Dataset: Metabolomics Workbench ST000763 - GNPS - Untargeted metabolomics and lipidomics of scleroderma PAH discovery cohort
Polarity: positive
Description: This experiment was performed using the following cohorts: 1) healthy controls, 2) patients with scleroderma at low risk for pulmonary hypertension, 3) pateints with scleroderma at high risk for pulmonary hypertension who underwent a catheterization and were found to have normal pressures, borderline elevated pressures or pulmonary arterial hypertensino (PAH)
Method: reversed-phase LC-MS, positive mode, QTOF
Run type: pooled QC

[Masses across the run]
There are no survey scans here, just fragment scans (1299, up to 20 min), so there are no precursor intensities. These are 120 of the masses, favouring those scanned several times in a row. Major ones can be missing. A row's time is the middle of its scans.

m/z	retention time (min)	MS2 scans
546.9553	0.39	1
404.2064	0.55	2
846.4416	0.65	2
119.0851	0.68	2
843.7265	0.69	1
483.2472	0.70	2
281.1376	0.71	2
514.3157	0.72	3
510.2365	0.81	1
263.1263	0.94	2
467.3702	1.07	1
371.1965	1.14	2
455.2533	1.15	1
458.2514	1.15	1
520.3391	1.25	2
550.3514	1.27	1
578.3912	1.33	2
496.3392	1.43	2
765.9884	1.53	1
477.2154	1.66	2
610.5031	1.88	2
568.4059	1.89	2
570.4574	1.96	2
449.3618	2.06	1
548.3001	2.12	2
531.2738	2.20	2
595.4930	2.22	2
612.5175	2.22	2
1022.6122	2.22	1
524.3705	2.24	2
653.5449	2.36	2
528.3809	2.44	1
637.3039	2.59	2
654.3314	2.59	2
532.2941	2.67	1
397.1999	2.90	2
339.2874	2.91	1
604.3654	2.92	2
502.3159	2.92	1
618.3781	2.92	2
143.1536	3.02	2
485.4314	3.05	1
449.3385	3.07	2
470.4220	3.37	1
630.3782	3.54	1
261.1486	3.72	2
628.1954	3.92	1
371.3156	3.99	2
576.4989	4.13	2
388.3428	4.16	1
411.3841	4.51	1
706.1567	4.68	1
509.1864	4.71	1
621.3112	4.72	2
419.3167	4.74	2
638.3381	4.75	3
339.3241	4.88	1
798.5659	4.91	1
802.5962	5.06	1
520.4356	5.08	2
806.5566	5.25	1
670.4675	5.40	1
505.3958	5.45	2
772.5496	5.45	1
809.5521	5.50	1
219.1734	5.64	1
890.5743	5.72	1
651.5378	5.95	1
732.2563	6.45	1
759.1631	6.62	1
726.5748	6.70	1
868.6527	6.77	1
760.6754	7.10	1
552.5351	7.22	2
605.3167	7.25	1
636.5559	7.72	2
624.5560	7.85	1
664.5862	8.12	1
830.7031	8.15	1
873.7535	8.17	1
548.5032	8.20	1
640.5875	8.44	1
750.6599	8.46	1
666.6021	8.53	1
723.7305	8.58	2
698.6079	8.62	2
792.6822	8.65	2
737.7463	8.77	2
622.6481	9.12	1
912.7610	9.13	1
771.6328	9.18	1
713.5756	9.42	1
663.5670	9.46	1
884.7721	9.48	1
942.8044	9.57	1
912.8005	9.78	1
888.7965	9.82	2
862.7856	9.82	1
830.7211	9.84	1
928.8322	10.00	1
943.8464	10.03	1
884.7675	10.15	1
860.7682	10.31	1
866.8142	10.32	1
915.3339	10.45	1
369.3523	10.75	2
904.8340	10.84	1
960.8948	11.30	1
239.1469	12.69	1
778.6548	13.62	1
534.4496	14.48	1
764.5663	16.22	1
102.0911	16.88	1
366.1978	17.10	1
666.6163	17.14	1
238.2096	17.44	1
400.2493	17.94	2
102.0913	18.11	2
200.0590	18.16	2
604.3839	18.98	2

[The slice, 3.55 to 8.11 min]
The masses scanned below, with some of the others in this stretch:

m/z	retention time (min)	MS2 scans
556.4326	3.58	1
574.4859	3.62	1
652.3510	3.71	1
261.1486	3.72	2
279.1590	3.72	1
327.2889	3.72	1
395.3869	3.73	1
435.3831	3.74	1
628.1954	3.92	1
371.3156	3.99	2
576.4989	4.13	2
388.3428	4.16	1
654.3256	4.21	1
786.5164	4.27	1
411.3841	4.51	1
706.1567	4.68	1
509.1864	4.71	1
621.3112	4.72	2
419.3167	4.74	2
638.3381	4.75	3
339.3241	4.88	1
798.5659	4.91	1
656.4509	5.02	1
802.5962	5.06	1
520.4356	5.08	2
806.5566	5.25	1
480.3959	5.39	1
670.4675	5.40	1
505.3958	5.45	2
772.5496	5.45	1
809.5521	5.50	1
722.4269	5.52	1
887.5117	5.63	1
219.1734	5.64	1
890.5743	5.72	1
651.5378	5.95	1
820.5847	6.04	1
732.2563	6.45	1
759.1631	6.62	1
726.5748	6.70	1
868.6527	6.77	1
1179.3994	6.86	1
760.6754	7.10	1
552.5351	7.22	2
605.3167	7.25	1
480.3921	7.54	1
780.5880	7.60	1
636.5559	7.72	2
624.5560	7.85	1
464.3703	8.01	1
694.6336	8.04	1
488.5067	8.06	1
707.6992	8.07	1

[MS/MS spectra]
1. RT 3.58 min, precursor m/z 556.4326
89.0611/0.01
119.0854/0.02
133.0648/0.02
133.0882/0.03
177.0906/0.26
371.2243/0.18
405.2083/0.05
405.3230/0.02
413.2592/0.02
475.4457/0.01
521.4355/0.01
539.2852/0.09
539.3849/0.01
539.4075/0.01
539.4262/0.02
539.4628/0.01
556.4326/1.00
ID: Small ions: 119.0854 C9H11+, 89.0611 C4H9O2+.

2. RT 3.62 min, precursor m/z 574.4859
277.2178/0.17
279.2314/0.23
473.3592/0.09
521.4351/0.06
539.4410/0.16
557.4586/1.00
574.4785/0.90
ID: Mass differences fit NH3 to 557.4586. Tentative formulas, best first: C36H64NO4+, score 0.30; C33H68NO4S+, score 0.15.

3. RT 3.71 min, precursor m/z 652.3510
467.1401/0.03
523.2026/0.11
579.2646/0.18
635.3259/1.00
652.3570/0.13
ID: Ion formula probably C34H56NO7P2+. Estimated probability 0.57.
Peak assignments:
- 652.3570 = C34H56NO7P2+ (precursor)
- 635.3259 = C34H53O7P2+ loss of NH3
- 579.2646 = C30H45O7P2+ loss of C4H11N
- 523.2026 = C26H37O7P2+

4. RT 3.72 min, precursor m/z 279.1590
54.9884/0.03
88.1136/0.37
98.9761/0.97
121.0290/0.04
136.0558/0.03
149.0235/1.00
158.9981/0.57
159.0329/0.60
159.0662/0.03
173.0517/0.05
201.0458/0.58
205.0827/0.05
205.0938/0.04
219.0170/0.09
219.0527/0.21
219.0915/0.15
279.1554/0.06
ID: Probably not a sample metabolite as such: calcium adduct ion, CaC10H27N2O4+. Estimated probability 0.73.

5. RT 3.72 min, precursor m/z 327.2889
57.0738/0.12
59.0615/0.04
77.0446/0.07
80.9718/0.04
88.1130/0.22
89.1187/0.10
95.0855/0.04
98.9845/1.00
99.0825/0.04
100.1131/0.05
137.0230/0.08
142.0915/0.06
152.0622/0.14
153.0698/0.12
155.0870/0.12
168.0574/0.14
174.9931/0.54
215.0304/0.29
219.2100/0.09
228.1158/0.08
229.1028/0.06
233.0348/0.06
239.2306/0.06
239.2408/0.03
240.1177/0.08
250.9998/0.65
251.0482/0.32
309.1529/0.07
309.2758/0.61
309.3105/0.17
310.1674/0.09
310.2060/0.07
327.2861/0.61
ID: Small ions: 88.1130 C5H14N+.

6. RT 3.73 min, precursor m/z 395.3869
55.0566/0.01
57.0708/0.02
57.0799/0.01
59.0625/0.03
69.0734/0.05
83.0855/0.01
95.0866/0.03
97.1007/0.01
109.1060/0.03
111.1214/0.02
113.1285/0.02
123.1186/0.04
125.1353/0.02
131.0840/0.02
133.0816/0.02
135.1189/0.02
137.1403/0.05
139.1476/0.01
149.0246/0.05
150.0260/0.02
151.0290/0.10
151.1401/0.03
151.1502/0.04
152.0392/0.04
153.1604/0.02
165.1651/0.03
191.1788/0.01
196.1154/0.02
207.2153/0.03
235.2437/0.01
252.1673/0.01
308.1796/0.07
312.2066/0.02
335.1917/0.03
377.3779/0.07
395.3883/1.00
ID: Composition C26H51O2+; not identified further. This scan alone may not settle the call.

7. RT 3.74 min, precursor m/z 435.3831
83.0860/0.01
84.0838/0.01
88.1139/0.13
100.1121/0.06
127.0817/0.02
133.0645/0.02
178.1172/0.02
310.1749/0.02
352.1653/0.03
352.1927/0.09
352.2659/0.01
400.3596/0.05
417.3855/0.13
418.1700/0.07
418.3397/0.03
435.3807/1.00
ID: Small ions: 100.1121 C6H14N+, 83.0860 C6H11+.

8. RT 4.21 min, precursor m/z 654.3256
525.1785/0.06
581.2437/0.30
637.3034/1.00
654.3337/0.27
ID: Mass differences fit NH3 to 637.3034. Tentative formulas, best first: C36H48NO10+, score 0.20.

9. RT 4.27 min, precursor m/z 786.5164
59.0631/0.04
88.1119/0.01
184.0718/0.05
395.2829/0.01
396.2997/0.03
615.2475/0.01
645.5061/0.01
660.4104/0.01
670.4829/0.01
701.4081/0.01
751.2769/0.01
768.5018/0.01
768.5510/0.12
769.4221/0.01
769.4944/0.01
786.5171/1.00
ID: Mass differences fit NH3 to 769.4944. Small ions: 88.1119 C5H14N+.

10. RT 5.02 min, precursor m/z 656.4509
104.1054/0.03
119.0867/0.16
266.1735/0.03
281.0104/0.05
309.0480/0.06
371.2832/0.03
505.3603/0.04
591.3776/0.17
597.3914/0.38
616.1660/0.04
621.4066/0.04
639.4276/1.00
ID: Mass differences fit NH3 to 639.4276. Small ions: 119.0867 C9H11+. Tentative formulas, best first: C34H62N3O9+, score 0.15.

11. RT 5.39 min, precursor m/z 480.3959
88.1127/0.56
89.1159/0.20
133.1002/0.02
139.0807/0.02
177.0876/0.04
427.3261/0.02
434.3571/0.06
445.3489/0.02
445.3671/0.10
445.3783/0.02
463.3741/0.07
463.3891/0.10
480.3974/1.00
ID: Ion formula probably C29H52NO4+. What was isolated is the M+2 isotope of that ion. Estimated probability 0.68.

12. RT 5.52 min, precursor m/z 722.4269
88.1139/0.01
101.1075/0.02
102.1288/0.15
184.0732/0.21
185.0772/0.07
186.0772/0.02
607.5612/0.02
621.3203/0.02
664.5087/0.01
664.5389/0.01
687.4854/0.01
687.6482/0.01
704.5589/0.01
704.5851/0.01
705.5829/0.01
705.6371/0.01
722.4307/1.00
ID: Small ions: 102.1288 C6H16N+, 101.1075 C5H13N2+.

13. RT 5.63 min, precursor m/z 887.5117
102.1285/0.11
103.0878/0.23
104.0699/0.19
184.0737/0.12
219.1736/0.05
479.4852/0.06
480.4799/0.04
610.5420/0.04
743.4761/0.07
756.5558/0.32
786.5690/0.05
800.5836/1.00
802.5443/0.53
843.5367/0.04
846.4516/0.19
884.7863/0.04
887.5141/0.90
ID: Small ions: 104.0699 C4H10NO2+, 103.0878 C4H11N2O+, 102.1285 C6H16N+.

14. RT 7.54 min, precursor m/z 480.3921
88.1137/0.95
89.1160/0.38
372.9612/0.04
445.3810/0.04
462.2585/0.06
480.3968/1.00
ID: Ion formula probably C29H52NO4+. What was isolated is the M+2 isotope of that ion.

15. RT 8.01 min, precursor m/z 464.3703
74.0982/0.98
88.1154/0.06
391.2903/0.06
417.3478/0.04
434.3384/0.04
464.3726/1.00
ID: Ion formula probably C28H50NO4+. This scan alone may not settle the call.

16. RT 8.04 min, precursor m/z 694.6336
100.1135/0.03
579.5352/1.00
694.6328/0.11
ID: Ion formula probably C43H84NO5+. Estimated probability 0.70.
Peak assignments:
- 694.6328 = C43H84NO5+ (precursor)
- 579.5352 = C37H71O4+

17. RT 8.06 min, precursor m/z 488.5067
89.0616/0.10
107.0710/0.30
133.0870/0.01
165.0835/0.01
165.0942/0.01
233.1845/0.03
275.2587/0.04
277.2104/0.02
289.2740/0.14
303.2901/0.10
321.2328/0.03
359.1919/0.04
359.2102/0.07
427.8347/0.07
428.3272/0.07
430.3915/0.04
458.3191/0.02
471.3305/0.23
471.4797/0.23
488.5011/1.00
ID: Ion formula probably C30H66NO3+. This scan alone may not settle the call. Estimated probability 0.68.
Peak assignments:
- 488.5011 = C30H66NO3+ (precursor)
- 471.4797 = C30H63O3+ loss of NH3
- 303.2901 = C18H39O3+
- 289.2740 = C17H37O3+
- 275.2587 = C16H35O3+
- 107.0710 = C4H11O3+
Structure candidates for C30H62O3 [M+NH4]+, most likely first:
- 1-[2-(2-tridecoxyethoxy)ethoxy]tridecane, CCCCCCCCCCCCCOCCOCCOCCCCCCCCCCCCC (15%)
- CCCCCCCCCCCCCCCCCCCCCCCCCCOCCOCCO (in silico) (7%)
- other (78%)

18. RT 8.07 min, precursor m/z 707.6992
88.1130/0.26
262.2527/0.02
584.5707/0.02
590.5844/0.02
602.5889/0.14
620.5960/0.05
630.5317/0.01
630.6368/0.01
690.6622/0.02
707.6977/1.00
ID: Small ions: 88.1130 C5H14N+. Tentative formulas, best first: C45H91N2O3+, score 0.13.

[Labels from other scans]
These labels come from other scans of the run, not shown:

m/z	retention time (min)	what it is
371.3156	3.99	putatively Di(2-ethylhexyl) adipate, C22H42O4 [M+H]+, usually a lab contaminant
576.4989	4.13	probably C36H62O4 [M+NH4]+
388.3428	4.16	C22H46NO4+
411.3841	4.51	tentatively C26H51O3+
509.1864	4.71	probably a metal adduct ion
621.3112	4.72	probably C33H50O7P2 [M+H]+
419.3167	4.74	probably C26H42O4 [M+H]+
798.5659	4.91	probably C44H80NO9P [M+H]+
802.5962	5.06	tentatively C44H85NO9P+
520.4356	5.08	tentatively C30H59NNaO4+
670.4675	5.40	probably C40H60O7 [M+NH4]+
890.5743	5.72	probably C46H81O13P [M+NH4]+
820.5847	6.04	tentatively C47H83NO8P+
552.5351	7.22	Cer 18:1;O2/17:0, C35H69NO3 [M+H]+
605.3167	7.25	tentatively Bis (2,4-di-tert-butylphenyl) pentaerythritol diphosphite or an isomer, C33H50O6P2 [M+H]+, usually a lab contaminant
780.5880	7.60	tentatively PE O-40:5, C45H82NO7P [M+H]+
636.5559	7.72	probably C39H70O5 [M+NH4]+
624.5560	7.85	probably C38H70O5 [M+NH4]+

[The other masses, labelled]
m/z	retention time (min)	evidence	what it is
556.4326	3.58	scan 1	not assigned
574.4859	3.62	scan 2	not assigned
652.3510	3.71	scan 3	tentatively C34H56NO7P2+
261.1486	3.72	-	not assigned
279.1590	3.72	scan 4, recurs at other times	probably a calcium adduct ion (perhaps background, or a peak's tail)
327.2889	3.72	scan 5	not assigned
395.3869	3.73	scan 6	probably C26H51O2+
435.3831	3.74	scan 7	not assigned
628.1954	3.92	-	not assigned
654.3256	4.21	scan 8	not assigned
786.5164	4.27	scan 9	not assigned
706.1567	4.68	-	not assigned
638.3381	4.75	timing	probably [M+NH4]+ of the molecule that gives 621.3112 (C33H50O7P2)
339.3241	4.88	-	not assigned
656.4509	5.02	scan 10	not assigned
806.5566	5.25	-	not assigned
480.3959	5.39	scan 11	perhaps an isotope peak of C29H52NO4+
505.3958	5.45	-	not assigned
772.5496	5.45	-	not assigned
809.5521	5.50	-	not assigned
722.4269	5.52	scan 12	not assigned
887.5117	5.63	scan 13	not assigned
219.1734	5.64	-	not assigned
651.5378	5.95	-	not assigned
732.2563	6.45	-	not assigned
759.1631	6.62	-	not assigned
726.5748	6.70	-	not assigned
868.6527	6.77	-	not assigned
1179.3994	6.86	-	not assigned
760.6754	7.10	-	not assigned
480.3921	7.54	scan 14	perhaps an isotope peak of C29H52NO4+
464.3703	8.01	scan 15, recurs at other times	tentatively C28H50NO4+ (perhaps background, or a peak's tail)
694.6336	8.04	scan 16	tentatively C43H84NO5+
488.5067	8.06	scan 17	tentatively C30H66NO3+
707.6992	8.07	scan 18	not assigned

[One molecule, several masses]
- At 4.72 min, 2 masses probably come from one molecule, C33H50O7P2: 621.3112 [M+H]+ and 638.3381 [M+NH4]+.